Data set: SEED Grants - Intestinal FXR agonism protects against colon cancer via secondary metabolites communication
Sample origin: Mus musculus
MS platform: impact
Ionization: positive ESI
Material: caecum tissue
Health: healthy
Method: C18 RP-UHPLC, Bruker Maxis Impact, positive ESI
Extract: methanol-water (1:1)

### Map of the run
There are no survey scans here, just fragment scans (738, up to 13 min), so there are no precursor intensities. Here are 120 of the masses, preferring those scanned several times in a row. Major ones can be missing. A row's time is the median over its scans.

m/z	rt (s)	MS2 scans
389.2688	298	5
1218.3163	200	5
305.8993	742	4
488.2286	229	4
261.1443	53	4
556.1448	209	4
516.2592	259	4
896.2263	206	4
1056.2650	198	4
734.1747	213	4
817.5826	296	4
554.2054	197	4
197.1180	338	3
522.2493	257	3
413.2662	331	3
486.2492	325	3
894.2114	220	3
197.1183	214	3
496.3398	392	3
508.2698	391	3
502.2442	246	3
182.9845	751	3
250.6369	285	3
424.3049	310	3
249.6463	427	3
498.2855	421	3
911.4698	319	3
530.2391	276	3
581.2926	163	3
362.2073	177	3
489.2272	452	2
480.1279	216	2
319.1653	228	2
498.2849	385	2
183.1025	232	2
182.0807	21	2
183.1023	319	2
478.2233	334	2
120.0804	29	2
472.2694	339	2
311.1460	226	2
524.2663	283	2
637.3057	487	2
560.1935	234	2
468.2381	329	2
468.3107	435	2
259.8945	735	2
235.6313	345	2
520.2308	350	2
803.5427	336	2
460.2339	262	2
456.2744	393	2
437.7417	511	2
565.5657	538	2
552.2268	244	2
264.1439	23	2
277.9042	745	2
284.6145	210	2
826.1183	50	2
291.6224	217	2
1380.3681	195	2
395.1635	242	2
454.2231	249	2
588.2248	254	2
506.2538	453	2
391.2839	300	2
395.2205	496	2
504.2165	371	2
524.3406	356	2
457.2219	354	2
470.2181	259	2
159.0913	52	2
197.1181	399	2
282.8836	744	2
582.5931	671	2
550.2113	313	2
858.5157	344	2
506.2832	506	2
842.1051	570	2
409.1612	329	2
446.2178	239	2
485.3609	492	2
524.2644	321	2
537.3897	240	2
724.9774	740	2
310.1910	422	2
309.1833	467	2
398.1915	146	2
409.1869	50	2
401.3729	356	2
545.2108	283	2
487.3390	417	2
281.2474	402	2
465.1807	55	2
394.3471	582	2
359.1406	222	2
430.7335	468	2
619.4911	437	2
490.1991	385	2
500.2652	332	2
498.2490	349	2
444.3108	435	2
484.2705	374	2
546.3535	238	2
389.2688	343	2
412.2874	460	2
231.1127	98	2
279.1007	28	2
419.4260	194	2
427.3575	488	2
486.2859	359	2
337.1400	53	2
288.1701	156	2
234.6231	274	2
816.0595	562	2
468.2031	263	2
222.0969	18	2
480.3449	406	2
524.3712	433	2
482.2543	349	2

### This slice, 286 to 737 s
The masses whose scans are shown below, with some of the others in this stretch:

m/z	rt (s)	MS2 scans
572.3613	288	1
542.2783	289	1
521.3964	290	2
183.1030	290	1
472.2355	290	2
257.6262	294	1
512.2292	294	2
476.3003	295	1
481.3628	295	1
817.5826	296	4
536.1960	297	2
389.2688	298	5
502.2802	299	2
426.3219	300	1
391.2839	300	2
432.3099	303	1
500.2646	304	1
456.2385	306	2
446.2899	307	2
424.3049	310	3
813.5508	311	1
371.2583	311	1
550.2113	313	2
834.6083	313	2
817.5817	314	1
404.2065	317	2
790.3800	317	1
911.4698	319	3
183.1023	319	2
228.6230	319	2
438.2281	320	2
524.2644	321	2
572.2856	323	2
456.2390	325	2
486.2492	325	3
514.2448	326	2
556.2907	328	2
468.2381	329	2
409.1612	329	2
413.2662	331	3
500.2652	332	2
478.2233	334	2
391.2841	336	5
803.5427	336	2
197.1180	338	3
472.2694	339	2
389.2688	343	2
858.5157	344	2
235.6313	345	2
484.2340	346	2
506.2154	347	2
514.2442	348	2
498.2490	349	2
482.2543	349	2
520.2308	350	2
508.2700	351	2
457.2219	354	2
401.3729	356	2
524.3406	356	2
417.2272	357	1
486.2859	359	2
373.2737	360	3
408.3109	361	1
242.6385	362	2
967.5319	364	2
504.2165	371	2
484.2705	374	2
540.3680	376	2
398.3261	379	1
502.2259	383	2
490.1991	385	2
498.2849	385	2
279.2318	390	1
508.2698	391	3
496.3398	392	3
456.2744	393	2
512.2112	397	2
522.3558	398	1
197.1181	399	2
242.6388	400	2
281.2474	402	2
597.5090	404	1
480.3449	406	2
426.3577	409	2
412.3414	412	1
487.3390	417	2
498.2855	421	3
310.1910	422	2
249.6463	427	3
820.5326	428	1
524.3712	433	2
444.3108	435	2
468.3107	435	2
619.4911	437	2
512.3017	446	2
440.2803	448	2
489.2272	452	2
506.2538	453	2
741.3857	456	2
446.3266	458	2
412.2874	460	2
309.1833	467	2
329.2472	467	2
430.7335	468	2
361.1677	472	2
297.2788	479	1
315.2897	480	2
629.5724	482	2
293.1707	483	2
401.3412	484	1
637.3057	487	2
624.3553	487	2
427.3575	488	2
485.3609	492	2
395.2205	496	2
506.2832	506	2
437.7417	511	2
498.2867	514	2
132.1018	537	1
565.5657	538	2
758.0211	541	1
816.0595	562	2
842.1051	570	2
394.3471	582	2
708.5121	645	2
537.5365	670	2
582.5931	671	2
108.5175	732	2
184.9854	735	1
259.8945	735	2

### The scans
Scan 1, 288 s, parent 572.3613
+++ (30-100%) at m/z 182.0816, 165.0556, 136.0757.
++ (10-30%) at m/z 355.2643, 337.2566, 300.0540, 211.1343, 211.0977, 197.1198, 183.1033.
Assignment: Tentative composition C30H54NO7S+.
Fragment ions:
- 355.2643 C21H39O2S+
- 300.0540 C12H14NO6S+
- 211.1343 C15H17N+•
- 211.0977 C14H13NO+•
- 197.1198 C14H15N+•
- 183.1033 C13H13N+•
- 182.0816 C9H12NO3+
- 136.0757 C8H10NO+

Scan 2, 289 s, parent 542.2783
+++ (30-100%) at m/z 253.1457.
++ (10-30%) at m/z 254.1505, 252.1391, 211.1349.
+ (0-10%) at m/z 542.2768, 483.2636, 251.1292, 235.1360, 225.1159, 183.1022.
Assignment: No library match. Formula candidates: C27H46NO6P2+ 0.10.

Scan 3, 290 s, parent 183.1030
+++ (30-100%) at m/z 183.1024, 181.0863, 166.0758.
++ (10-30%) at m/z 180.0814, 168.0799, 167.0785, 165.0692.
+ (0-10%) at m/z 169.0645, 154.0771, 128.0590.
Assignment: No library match. No formula scored well. Precursor loses NH3 to 166.0758.

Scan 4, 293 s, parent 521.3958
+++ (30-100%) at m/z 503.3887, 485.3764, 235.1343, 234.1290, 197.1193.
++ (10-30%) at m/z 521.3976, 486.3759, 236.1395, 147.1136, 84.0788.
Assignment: C30H53N2O5+; most likely C30H52N2O5 as [M+H]+. No structure assigned.

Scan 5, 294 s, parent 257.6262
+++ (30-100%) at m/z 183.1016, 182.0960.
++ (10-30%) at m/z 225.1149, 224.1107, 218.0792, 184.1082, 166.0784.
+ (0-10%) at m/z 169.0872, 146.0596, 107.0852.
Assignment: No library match. No formula scored well.

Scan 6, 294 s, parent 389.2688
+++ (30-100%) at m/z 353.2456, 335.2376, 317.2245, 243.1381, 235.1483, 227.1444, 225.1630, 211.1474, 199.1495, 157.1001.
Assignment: The ion is C24H37O4+. Likely class: Steroids and steroid derivatives. Possibly formed in the source.
Fragment ions:
- 353.2456 C24H33O2+ (2 H2O lost)
- 335.2376 C24H31O+ (3 H2O lost)
- 317.2245 C24H29+
- 243.1381 C16H19O2+
- 225.1630 C17H21+
- 211.1474 C16H19+
- 157.1001 C12H13+

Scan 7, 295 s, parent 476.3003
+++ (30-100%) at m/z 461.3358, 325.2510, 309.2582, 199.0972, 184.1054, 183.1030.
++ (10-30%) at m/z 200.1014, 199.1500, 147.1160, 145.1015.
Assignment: Tentative composition C27H42NO6+.
Fragment ions:
- 325.2510 C23H33O+
- 309.2582 C23H33+
- 183.1030 C13H13N+•
- 147.1160 C11H15+
- 145.1015 C11H13+

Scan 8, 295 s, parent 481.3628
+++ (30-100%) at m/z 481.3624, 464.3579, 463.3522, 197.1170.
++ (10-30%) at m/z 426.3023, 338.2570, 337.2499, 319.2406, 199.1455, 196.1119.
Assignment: C27H49N2O5+ fits the precursor's mass; [M+H]+ of C27H48N2O5. Structure not assigned.
Fragment ions:
- 481.3624 C27H49N2O5+ (precursor)
- 463.3522 C27H47N2O4+ (H2O lost)
- 338.2570 C19H34N2O3+•
- 337.2499 C24H33O+
- 319.2406 C24H31+
- 197.1170 C11H17O3+
- 196.1119 C14H14N+

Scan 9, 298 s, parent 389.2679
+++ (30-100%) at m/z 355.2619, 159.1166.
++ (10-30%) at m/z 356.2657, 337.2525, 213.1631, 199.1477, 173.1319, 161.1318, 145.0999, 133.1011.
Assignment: The ion is C24H37O4+. Likely class: Steroids and steroid derivatives. Possibly formed in the source.
Fragment ions:
- 213.1631 C16H21+
- 199.1477 C15H19+
- 173.1319 C13H17+
- 161.1318 C12H17+
- 159.1166 C12H15+
- 145.0999 C11H13+
- 133.1011 C10H13+

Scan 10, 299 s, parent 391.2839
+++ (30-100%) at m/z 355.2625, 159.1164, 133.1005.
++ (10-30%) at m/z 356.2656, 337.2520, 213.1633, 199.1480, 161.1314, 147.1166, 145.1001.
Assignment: The ion is C24H39O4+. Likely class: Steroids and steroid derivatives.
Fragment ions:
- 355.2625 C24H35O2+ (2 H2O lost)
- 337.2520 C24H33O+ (3 H2O lost)
- 213.1633 C16H21+
- 199.1480 C15H19+
- 161.1314 C12H17+
- 159.1164 C12H15+
- 147.1166 C11H15+
- 145.1001 C11H13+
- 133.1005 C10H13+

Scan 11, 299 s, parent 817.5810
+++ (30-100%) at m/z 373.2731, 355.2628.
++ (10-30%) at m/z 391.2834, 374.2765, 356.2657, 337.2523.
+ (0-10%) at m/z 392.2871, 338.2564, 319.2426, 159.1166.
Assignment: The ion is C48H81O10+.
Fragment ions:
- 391.2834 C24H39O4+
- 373.2731 C24H37O3+
- 355.2628 C24H35O2+
- 337.2523 C24H33O+
- 159.1166 C12H15+

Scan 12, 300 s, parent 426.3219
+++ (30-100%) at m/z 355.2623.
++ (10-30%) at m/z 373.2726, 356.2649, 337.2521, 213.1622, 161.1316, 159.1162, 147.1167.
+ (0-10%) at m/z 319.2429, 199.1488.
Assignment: Formula C24H40O5, ion [M+NH4]+. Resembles cholic acid (CC(CCC(=O)O)C1CCC2C3C(O)CC4CC(O)CCC4(C)C3CC(O)C12C) but not peak for peak; possibly an isomer. (Lipids and lipid-like molecules / Steroids and steroid derivatives).
Fragment ions:
- 373.2726 C24H37O3+ (2 H2O + NH3 lost)
- 355.2623 C24H35O2+
- 337.2521 C24H33O+
- 213.1622 C16H21+
- 161.1316 C12H17+
- 159.1162 C12H15+
- 147.1167 C11H15+

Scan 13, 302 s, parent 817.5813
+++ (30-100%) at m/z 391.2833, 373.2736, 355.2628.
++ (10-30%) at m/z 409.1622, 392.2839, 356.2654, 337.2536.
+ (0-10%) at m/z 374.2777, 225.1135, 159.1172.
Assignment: Elutes with scan 12, and the two masses fit one molecule, C24H40O5, as [M+NH4]+ there and [2M+H]+ here. The ion is then C48H81O10+.
Fragment ions:
- 409.1622 C24H25O6+
- 391.2833 C24H39O4+
- 373.2736 C24H37O3+
- 355.2628 C24H35O2+
- 159.1172 C12H15+

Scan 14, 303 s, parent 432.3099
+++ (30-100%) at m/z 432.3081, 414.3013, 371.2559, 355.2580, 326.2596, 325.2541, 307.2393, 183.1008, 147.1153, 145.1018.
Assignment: The ion is C26H42NO4+.
Fragment ions:
- 432.3081 C26H42NO4+ (precursor)
- 414.3013 C26H40NO3+ (H2O lost)
- 371.2559 C24H35O3+ (C2H7NO lost)
- 326.2596 C23H34O+•
- 183.1008 C10H15O3+

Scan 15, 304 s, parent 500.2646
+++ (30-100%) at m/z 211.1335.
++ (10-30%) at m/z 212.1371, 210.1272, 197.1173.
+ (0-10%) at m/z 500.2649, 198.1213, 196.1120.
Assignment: Tentative composition C28H38NO7+. This scan alone may not settle the call.

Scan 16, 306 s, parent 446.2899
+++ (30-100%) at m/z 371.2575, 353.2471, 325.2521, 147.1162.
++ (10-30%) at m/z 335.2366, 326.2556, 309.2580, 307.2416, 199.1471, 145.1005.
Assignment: Ion C26H40NO5+; neutral C26H39NO5, RDBE 8; structure open.
Fragment ions:
- 371.2575 C24H35O3+ (C2H5NO2 lost)
- 353.2471 C24H33O2+ (C2H7NO3 lost)
- 335.2366 C24H31O+
- 325.2521 C23H33O+
- 309.2580 C23H33+
- 307.2416 C23H31+
- 199.1471 C15H19+
- 147.1162 C11H15+
- 145.1005 C11H13+

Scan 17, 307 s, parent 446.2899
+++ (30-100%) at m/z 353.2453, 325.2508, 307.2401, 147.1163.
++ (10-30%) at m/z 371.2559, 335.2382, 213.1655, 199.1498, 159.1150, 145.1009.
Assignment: Tentative composition C24H41NNaO5+. Another ion of the same compound would help confirm this.
Fragment ions:
- 147.1163 C11H15+
- 145.1009 C11H13+

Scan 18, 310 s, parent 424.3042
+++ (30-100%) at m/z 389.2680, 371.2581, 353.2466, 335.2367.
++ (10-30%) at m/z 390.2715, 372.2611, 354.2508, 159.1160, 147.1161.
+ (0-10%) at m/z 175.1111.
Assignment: C24H42NO5+; most likely C24H38O5 as [M+NH4]+. No structure assigned.
Ranked candidates for C24H38O5 [M+NH4]+:
- CC(CCC(=O)O)C1CCC2C3C(O)C(=O)C4CC(O)CCC4(C)C3CCC12C: 15%
- CC(CCC(=O)O)C1CCC2C3OC(=O)CC4CC(O)CCC4(C)C3CCC12C: 4%
- 2beta,3beta-Dihydroxy-6-oxo-5alpha-cholan-24-oic Acid, CC(CCC(=O)O)C1CCC2C3CC(=O)C4CC(O)C(O)CC4(C)C3CCC12C: 4%
- other: 77%
Fragment ions:
- 389.2680 C24H37O4+ (H2O + NH3 lost)
- 371.2581 C24H35O3+ (2 H2O + NH3 lost)
- 353.2466 C24H33O2+
- 335.2367 C24H31O+
- 175.1111 C12H15O+
- 159.1160 C12H15+
- 147.1161 C11H15+

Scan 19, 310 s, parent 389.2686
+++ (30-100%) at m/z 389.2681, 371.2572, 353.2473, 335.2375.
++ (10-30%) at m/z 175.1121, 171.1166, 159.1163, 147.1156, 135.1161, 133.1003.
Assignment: The ion is C24H37O4+. Likely class: Steroids and steroid derivatives. Possibly formed in the source.
Fragment ions:
- 389.2681 C24H37O4+ (precursor)
- 371.2572 C24H35O3+ (H2O lost)
- 353.2473 C24H33O2+ (2 H2O lost)
- 335.2375 C24H31O+ (3 H2O lost)
- 175.1121 C12H15O+
- 171.1166 C13H15+
- 159.1163 C12H15+
- 147.1156 C11H15+
- 135.1161 C10H15+
- 133.1003 C10H13+

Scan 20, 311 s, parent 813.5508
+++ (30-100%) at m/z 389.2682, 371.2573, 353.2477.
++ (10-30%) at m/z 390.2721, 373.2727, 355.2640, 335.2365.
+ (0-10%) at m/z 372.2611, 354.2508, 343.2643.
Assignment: Appears at about the same time as scan 18, and the two masses fit one molecule, C24H38O5, as [M+NH4]+ there and [2M+H]+ here. That would make the ion C48H77O10+.
Fragment ions:
- 389.2682 C24H37O4+
- 373.2727 C24H37O3+
- 371.2573 C24H35O3+
- 355.2640 C24H35O2+
- 353.2477 C24H33O2+
- 335.2365 C24H31O+

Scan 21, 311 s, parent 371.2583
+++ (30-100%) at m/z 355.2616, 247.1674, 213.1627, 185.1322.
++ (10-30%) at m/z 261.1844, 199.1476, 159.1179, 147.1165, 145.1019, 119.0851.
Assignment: Comes out with scan 18, and together they fit one molecule, C24H38O5, as [M+NH4]+ there and [M+H-2H2O]+ here. So this ion is probably C24H35O3+.
Fragment ions:
- 261.1844 C17H25O2+
- 247.1674 C16H23O2+
- 213.1627 C16H21+
- 199.1476 C15H19+
- 185.1322 C14H17+
- 147.1165 C11H15+
- 119.0851 C9H11+

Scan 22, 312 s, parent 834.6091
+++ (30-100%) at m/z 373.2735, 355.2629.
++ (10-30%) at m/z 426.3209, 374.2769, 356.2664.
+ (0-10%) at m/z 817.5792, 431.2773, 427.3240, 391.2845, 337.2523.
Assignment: The ion is C48H84NO10+. Likely class: Steroids and steroid derivatives.
Fragment ions:
- 426.3209 C24H44NO5+
- 391.2845 C24H39O4+
- 373.2735 C24H37O3+
- 355.2629 C24H35O2+

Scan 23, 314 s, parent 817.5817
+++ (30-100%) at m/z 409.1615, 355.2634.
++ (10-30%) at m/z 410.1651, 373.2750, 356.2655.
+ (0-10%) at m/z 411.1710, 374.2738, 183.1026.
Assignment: The ion is C48H81O10+.
Fragment ions:
- 409.1615 C24H25O6+
- 355.2634 C24H35O2+

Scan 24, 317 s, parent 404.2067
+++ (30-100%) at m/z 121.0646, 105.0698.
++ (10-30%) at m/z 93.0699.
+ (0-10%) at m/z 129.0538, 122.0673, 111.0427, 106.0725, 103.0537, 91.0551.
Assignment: C22H30NO6+; most likely C22H26O6 as [M+NH4]+. No structure assigned.
Ranked candidates for C22H26O6 [M+NH4]+:
- Cc1ccc(C2OC3COC(c4ccc(C)cc4)OC3C(C(O)CO)O2)cc1: 47%
- Cc1ccc(C2OCC(C(O)C(O)C3COC(c4ccc(C)cc4)O3)O2)cc1: 9%
- Cc1ccccc1C1OC2COC(c3ccccc3C)OC2C(C(O)CO)O1: 4%
- Cc1ccc(C2OCC(C3OC(c4ccc(C)cc4)OC3C(O)CO)O2)cc1: 3%
- other: 37%
Fragment ions:
- 129.0538 C6H9O3+
- 121.0646 C8H9O+
- 105.0698 C8H9+
- 103.0537 C8H7+
- 93.0699 C7H9+

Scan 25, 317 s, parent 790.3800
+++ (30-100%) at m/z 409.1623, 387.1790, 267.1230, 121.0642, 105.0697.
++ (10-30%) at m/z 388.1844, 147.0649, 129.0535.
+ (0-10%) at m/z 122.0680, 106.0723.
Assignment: Elutes with scan 24, and the two masses fit one molecule, C22H26O6, as [M+NH4]+ there and [2M+NH4]+ here. So this ion is probably C44H56NO12+.
Fragment ions:
- 409.1623 C24H25O6+
- 387.1790 C22H27O6+
- 267.1230 C14H19O5+
- 147.0649 C6H11O4+
- 129.0535 C6H9O3+
- 121.0642 C8H9O+
- 105.0697 C8H9+

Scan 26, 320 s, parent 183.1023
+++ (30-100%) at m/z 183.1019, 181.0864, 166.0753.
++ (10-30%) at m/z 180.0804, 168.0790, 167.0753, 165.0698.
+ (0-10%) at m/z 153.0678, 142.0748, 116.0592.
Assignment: Tentative composition C10H15O3+. Possibly formed in the source.

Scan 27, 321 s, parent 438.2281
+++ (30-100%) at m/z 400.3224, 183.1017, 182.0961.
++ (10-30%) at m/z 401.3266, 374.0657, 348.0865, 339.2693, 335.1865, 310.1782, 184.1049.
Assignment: Tentative composition C26H32NO5+.
Fragment ions:
- 335.1865 C22H25NO2+•
- 310.1782 C20H24NO2+
- 183.1017 C10H15O3+
- 182.0961 C13H12N+

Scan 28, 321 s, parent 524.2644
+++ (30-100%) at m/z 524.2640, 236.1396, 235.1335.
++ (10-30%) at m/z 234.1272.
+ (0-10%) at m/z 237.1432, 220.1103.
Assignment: Tentative composition C30H38NO7+. This scan alone may not settle the call.

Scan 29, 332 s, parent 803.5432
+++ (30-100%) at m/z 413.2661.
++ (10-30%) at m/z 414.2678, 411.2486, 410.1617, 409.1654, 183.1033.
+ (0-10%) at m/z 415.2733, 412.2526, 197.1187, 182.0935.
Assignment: The ion is C48H76NaO8+.
Fragment ions:
- 411.2486 C24H36NaO4+
- 409.1654 C24H25O6+

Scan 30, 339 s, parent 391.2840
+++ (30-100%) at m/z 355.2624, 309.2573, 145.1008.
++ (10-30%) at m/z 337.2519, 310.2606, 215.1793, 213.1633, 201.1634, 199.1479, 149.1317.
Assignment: Neutral formula C24H38O4 ([M+H]+); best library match 12-Ketolithocholic acid, SMILES CC(CCC(=O)O)C1CCC2C3CCC4CC(O)CCC4(C)C3CC(=O)C12C. Compound class: Lipids and lipid-like molecules / Steroids and steroid derivatives.
Fragment ions:
- 355.2624 C24H35O2+ (2 H2O lost)
- 337.2519 C24H33O+ (3 H2O lost)
- 309.2573 C23H33+
- 215.1793 C16H23+
- 213.1633 C16H21+
- 201.1634 C15H21+
- 199.1479 C15H19+
- 149.1317 C11H17+
- 145.1008 C11H13+

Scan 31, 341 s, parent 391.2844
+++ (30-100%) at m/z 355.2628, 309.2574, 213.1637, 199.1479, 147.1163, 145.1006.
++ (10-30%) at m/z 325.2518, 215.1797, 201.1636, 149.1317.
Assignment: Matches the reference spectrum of 12-Ketolithocholic acid. Formula C24H38O4, ion [M+H]+, structure CC(CCC(=O)O)C1CCC2C3CCC4CC(O)CCC4(C)C3CC(=O)C12C. (Lipids and lipid-like molecules > Steroids and steroid derivatives).
Fragment ions:
- 355.2628 C24H35O2+ (2 H2O lost)
- 309.2574 C23H33+
- 215.1797 C16H23+
- 213.1637 C16H21+
- 201.1636 C15H21+
- 199.1479 C15H19+
- 149.1317 C11H17+
- 147.1163 C11H15+
- 145.1006 C11H13+

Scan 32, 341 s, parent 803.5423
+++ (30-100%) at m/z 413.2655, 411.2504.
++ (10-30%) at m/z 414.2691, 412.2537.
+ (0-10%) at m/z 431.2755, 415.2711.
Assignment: Elutes with scan 30, and together they fit one molecule, C24H38O4, as [M+H]+ there and [2M+Na]+ here. The ion is then C48H76NaO8+.
Fragment ions:
- 431.2755 C24H40NaO5+

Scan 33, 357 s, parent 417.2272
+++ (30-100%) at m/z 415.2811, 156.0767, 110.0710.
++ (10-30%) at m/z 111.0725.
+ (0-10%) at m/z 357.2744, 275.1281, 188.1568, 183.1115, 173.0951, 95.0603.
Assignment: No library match. No formula scored well. Low-mass fragments fit 110.0710 C5H8N3+, 95.0603 C5H7N2+. Commonly read as 110.0710 (histidine immonium), though other structures fit.

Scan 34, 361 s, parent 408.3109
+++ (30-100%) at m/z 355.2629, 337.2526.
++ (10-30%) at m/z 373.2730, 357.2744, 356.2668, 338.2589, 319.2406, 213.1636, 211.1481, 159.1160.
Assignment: [M+NH4]+ of C24H38O4; a weak lead is 7alpha-hydroxy-3-oxo-5beta-cholan-24-oate, CC(CCC(=O)O)C1CCC2C3C(O)CC4CC(=O)CCC4(C)C3CCC12C or something close to it. Likely class: Steroids and steroid derivatives.
Ranked candidates for C24H38O4 [M+NH4]+:
- 7alpha-hydroxy-3-oxo-5beta-cholan-24-oate, CC(CCC(=O)O)C1CCC2C3C(O)CC4CC(=O)CCC4(C)C3CCC12C: 40%
- 12alpha-hydroxy-3-oxo-5beta-cholan-24-oate, CC(CCC(=O)O)C1CCC2C3CCC4CC(=O)CCC4(C)C3CC(O)C12C: 24%
- 3beta-Hydroxy-11-oxo-5beta-cholan-24-oic Acid, CC(CCC(=O)O)C1CCC2C3CCC4CC(O)CCC4(C)C3C(=O)CC12C: 6%
- CC(CCC(=O)O)C1CCC2C3CC(=O)C4CC(O)CCC4(C)C3CCC12C: 5%
- other: 25%
Fragment ions:
- 373.2730 C24H37O3+ (H2O + NH3 lost)
- 355.2629 C24H35O2+ (2 H2O + NH3 lost)
- 337.2526 C24H33O+
- 319.2406 C24H31+
- 213.1636 C16H21+
- 211.1481 C16H19+
- 159.1160 C12H15+

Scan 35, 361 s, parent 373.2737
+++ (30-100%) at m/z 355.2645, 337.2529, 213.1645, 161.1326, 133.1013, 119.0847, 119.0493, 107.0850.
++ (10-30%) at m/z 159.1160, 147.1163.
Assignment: Appears at about the same time as scan 34, and the two masses fit one molecule, C24H38O4, as [M+NH4]+ there and [M+H-H2O]+ here. That would make the ion C24H37O3+.
Fragment ions:
- 337.2529 C24H33O+ (2 H2O lost)
- 161.1326 C12H17+
- 159.1160 C12H15+
- 147.1163 C11H15+
- 133.1013 C10H13+
- 119.0847 C9H11+
- 119.0493 C8H7O+
- 107.0850 C8H11+

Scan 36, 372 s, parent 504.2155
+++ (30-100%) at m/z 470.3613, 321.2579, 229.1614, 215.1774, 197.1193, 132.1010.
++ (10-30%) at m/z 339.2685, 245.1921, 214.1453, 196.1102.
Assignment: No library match. No formula scored well.

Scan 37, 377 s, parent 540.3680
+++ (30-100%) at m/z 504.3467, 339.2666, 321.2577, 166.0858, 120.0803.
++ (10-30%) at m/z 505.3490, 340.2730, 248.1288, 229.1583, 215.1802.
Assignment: C33H49NO5, seen as [M+H]+. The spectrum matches Phe-DCA, CC(CCC(=O)NC(Cc1ccccc1)C(=O)O)C1CCC2C3CCC4CC(O)CCC4(C)C3CC(O)C12C (MSI level 2). Alternative with the same formula: Phenylalanine conjugated chenodeoxycholic acid (CC(CCC(=O)NC(Cc1ccccc1)C(=O)O)C1CCC2C3C(O)CC4CC(O)CCC4(C)C3CCC12C).
Fragment ions:
- 504.3467 C33H46NO3+ (2 H2O lost)
- 339.2666 C24H35O+
- 321.2577 C24H33+
- 229.1583 C16H21O+
- 166.0858 C9H12NO2+
- 120.0803 C8H10N+

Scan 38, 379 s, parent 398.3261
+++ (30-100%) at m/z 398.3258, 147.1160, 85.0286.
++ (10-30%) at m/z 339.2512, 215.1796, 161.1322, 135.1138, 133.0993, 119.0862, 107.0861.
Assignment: acylcarnitine; CAR 16:1; C23H43NO4; [M+H]+.
Fragment ions:
- 398.3258 C23H44NO4+ (precursor)
- 339.2512 C20H35O4+ (C3H9N lost)
- 215.1796 C16H23+
- 161.1322 C12H17+
- 147.1160 C11H15+
- 119.0862 C9H11+
- 107.0861 C8H11+
- 85.0286 C4H5O2+

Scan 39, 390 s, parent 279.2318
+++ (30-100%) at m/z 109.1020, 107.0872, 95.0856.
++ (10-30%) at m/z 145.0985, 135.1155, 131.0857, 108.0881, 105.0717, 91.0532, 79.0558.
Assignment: The ion is C18H31O2+.
Fragment ions:
- 135.1155 C10H15+
- 131.0857 C10H11+
- 95.0856 C7H11+
- 91.0532 C7H7+

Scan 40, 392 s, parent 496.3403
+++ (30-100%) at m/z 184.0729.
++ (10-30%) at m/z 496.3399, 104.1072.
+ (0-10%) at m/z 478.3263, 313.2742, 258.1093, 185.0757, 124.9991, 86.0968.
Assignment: Level 3: LPC 16:0 | C24H50NO7P | [M+H]+.
Fragment ions:
- 496.3399 C24H51NO7P+ (precursor)
- 478.3263 C24H49NO6P+ (H2O lost)
- 313.2742 C19H37O3+
- 184.0729 C5H15NO4P+
- 124.9991 C2H6O4P+
- 104.1072 C5H14NO+

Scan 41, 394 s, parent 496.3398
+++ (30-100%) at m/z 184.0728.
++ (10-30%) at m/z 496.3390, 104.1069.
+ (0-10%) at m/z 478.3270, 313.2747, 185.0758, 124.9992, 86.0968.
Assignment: Level 3: LPC 16:0 | C24H50NO7P | [M+H]+.
Fragment ions:
- 496.3390 C24H51NO7P+ (precursor)
- 184.0728 C5H15NO4P+
- 124.9992 C2H6O4P+
- 104.1069 C5H14NO+

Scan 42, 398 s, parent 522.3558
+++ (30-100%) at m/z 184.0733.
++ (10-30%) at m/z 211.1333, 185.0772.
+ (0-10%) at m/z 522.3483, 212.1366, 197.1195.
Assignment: The ion is C26H53NO7P+. Likely class: Glycerophospholipids. This scan alone may not settle the call.
Fragment ions:
- 522.3483 C26H53NO7P+ (precursor)
- 211.1333 C12H19O3+
- 184.0733 C5H15NO4P+

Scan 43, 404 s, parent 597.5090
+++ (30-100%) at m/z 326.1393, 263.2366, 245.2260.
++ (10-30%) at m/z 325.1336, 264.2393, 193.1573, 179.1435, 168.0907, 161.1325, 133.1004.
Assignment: Tentative composition C36H69O6+. Another ion of the same compound would help confirm this. Much of the strong signal is not assigned to this ion.

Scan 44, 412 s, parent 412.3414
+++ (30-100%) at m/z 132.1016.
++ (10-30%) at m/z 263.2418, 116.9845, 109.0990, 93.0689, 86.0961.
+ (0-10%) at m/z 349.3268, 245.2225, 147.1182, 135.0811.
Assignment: The ion is C24H46NO4+. Likely class: Carboxylic acids and derivatives.
Fragment ions:
- 132.1016 C6H14NO2+
- 93.0689 C7H9+
- 86.0961 C5H12N+

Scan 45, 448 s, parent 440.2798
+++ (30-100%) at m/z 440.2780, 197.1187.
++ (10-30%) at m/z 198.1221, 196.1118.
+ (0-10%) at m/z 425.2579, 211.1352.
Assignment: Tentative composition C27H38NO4+. This scan alone may not settle the call.
Fragment ions:
- 440.2780 C27H38NO4+ (precursor)
- 197.1187 C14H15N+•
- 196.1118 C14H14N+

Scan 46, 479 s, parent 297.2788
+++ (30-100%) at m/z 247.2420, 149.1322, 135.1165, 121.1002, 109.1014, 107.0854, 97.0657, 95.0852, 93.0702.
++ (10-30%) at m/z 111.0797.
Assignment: The ion is C19H37O2+. Likely class: Fatty Acyls.
Fragment ions:
- 247.2420 C18H31+
- 149.1322 C11H17+
- 135.1165 C10H15+
- 121.1002 C9H13+
- 111.0797 C7H11O+
- 109.1014 C8H13+
- 107.0854 C8H11+
- 95.0852 C7H11+
- 93.0702 C7H9+

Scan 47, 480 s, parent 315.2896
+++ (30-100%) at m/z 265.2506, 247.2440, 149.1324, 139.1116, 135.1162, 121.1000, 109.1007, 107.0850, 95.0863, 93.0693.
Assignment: C19H39O3+; most likely C19H38O3 as [M+H]+. No structure assigned. Likely class: Fatty Acyls.
Fragment ions:
- 265.2506 C18H33O+
- 149.1324 C11H17+
- 139.1116 C9H15O+
- 135.1162 C10H15+
- 121.1000 C9H13+
- 109.1007 C8H13+
- 107.0850 C8H11+
- 95.0863 C7H11+
- 93.0693 C7H9+

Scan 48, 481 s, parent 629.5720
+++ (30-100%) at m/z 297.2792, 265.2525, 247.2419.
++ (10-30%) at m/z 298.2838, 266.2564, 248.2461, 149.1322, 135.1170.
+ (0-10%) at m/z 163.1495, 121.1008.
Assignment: The ion is C38H77O6+.
Fragment ions:
- 297.2792 C19H37O2+
- 265.2525 C18H33O+
- 247.2419 C18H31+
- 149.1322 C11H17+
- 135.1170 C10H15+
- 121.1008 C9H13+

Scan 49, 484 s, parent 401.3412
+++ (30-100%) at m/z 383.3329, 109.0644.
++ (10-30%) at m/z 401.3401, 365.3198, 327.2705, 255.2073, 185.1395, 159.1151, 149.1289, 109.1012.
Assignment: The ion is C27H45O2+. Likely class: Steroids and steroid derivatives.
Ranked candidates:
- alfacalcidol, C=C1C(=CC=C2CCCC3(C)C2CCC3C(C)CCCC(C)C)CC(O)CC1O as [M+H]+: 35%
- 7alpha,25-dihydroxycholesterol, CC(CCCC(C)(C)O)C1CCC2C3C(O)C=C4CC(O)CCC4(C)C3CCC12C as [M+H-H2O]+: 9%
- 7-alpha-hydroxy-4-cholesten-3-one, CC(C)CCCC(C)C1CCC2C3C(O)CC4=CC(=O)CCC4(C)C3CCC12C as [M+H]+: 8%
- C=C1C(=CC=C2CCCC3(C)C2CCC3C(C)CCCC(C)(C)O)CCCC1O as [M+H]+: 5%
- C=C1CCC(O)CC1=CC=C1CCCC2(C)C1CCC2C(C)CCC(O)C(C)C as [M+H]+: 4%
- other: 39%
Fragment ions:
- 401.3401 C27H45O2+ (precursor)
- 365.3198 C27H41+ (2 H2O lost)
- 109.1012 C8H13+
- 109.0644 C7H9O+

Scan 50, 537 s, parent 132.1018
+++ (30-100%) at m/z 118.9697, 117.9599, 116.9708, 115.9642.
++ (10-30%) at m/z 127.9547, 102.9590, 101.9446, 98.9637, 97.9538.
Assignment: The ion is C6H14NO2+. Much of the strong signal is not assigned to this ion.

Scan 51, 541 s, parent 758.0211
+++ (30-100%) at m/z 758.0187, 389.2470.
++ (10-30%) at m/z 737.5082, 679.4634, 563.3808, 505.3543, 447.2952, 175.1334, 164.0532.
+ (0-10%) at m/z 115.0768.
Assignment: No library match. No formula scored well.

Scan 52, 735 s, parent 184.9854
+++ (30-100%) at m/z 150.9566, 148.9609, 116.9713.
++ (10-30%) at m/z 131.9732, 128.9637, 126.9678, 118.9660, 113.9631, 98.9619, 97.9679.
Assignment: Likely inorganic or metal-containing ion.

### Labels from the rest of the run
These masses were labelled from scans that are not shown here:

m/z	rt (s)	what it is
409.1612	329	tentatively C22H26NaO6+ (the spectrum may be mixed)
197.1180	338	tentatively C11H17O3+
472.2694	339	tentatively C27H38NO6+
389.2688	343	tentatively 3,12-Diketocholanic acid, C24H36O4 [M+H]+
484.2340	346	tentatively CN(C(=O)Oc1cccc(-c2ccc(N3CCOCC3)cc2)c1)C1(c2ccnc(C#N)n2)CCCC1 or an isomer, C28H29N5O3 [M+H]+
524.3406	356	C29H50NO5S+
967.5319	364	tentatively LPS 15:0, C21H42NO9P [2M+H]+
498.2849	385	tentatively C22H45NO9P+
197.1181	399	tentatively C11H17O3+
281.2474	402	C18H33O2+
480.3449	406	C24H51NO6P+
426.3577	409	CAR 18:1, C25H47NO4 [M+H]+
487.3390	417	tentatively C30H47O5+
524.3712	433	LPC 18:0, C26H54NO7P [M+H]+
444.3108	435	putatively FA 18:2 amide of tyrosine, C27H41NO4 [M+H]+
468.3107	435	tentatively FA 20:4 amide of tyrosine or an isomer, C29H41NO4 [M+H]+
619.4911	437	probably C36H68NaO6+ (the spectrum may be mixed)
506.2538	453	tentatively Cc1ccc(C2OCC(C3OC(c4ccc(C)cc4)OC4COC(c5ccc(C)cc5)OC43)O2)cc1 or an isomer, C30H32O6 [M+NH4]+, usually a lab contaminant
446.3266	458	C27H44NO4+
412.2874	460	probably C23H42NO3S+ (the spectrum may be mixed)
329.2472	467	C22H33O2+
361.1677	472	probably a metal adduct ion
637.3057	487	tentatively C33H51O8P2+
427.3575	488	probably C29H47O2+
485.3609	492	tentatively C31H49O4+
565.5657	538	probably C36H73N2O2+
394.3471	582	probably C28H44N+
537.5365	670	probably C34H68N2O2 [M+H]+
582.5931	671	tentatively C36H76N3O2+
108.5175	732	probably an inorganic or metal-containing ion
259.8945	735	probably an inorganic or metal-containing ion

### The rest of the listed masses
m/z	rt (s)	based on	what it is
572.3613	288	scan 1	tentatively C30H54NO7S+
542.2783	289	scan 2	not assigned
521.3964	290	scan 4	probably C30H52N2O5 [M+H]+
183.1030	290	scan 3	not assigned
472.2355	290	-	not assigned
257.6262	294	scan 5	not assigned
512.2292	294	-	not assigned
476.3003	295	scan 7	tentatively C27H42NO6+
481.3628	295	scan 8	probably C27H48N2O5 [M+H]+
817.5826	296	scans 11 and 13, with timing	probably [2M+H]+ of the molecule that gives 426.3219 (tentatively cholic acid or an isomer)
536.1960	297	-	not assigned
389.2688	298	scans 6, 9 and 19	C24H37O4+
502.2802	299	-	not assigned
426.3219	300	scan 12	tentatively cholic acid or an isomer, C24H40O5 [M+NH4]+
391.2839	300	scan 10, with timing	probably [M+H-H2O]+ of the molecule that gives 426.3219 (tentatively cholic acid or an isomer)
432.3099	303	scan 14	C26H42NO4+
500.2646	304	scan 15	tentatively C28H38NO7+
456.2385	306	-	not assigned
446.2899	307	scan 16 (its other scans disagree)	C26H40NO5+
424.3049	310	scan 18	probably C24H38O5 [M+NH4]+
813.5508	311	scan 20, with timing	probably [2M+H]+ of the molecule that gives 424.3049 (C24H38O5)
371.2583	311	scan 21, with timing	probably [M+H-2H2O]+ of the molecule that gives 424.3049 (C24H38O5)
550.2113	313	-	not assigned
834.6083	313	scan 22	C48H84NO10+
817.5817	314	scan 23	C48H81O10+
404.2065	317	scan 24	probably C22H26O6 [M+NH4]+
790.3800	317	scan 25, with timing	probably [2M+NH4]+ of the molecule that gives 404.2065 (C22H26O6)
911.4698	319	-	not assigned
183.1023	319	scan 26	tentatively C10H15O3+
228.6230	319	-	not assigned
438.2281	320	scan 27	tentatively C26H32NO5+
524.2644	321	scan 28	tentatively C30H38NO7+
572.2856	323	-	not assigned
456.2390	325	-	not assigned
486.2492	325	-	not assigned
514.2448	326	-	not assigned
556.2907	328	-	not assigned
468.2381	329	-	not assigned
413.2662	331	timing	probably [M+Na]+ of the molecule that gives 391.2841 (putatively 12-Ketolithocholic acid)
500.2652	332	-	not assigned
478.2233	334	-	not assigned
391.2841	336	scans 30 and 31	putatively 12-Ketolithocholic acid, C24H38O4 [M+H]+
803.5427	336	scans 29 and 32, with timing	probably [2M+Na]+ of the molecule that gives 391.2841 (putatively 12-Ketolithocholic acid)
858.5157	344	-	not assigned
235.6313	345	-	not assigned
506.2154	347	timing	probably [M+Na]+ of the molecule that gives 484.2340 (C28H29N5O3)
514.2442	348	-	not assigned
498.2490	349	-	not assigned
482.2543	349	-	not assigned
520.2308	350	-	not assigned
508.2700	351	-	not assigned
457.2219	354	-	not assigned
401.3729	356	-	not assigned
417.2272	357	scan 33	not assigned
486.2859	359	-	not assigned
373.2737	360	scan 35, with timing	probably [M+H-H2O]+ of the molecule that gives 408.3109 (tentatively 7alpha-hydroxy-3-oxo-5beta-cholan-24-oate or an isomer)
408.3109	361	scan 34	tentatively 7alpha-hydroxy-3-oxo-5beta-cholan-24-oate or an isomer, C24H38O4 [M+NH4]+
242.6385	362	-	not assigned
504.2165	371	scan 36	not assigned
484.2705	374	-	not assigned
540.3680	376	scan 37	putatively Phe-DCA or an isomer, C33H49NO5 [M+H]+
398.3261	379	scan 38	CAR 16:1, C23H43NO4 [M+H]+
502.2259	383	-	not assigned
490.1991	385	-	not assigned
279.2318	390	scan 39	C18H31O2+
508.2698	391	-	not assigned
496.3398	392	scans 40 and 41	LPC 16:0, C24H50NO7P [M+H]+
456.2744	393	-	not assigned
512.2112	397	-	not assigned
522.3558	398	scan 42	probably C26H53NO7P+
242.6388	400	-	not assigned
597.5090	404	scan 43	tentatively C36H69O6+ (the spectrum may be mixed)
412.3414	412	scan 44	C24H46NO4+
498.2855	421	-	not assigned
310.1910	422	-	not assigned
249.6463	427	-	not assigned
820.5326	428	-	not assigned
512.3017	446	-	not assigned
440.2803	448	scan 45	tentatively C27H38NO4+
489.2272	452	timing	probably [M+H]+ of the molecule that gives 506.2538 (C30H32O6), usually a lab contaminant
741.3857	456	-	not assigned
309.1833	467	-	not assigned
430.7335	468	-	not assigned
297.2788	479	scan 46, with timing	probably [M+H-H2O]+ of the molecule that gives 315.2897 (C19H38O3)
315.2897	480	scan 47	probably C19H38O3 [M+H]+
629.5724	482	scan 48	C38H77O6+
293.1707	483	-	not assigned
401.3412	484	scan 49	C27H45O2+
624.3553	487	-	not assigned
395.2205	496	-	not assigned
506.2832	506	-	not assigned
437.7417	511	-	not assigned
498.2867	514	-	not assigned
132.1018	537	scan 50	probably C6H14NO2+ (the spectrum may be mixed)
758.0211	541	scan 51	not assigned
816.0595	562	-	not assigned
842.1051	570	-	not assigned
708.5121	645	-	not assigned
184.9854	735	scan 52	probably an inorganic or metal-containing ion

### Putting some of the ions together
- At 300 s, 3 masses probably come from one molecule, tentatively cholic acid or an isomer (C24H40O5): 426.3219 [M+NH4]+, 391.2839 [M+H-H2O]+ and 817.5826 [2M+H]+.
- At 310 s, 3 masses probably come from one molecule, C24H38O5: 424.3049 [M+NH4]+, 371.2583 [M+H-2H2O]+ and 813.5508 [2M+H]+.
- At 317 s, 2 masses probably come from one molecule, C22H26O6: 404.2065 [M+NH4]+ and 790.3800 [2M+NH4]+.
- At 336 s, 3 masses probably come from one molecule, putatively 12-Ketolithocholic acid (C24H38O4): 391.2841 [M+H]+, 413.2662 [M+Na]+ and 803.5427 [2M+Na]+.
- At 346 s, 2 masses probably come from one molecule, tentatively CN(C(=O)Oc1cccc(-c2ccc(N3CCOCC3)cc2)c1)C1(c2ccnc(C#N)n2)CCCC1 or an isomer (C28H29N5O3): 484.2340 [M+H]+ and 506.2154 [M+Na]+.
- At 361 s, 2 masses probably come from one molecule, tentatively 7alpha-hydroxy-3-oxo-5beta-cholan-24-oate or an isomer (C24H38O4): 408.3109 [M+NH4]+ and 373.2737 [M+H-H2O]+.
- At 453 s, 2 masses probably come from one molecule, tentatively Cc1ccc(C2OCC(C3OC(c4ccc(C)cc4)OC4COC(c5ccc(C)cc5)OC43)O2)cc1 or an isomer (C30H32O6), usually a lab contaminant: 506.2538 [M+NH4]+ and 489.2272 [M+H]+.
- At 480 s, 2 masses probably come from one molecule, C19H38O3: 315.2897 [M+H]+ and 297.2788 [M+H-H2O]+.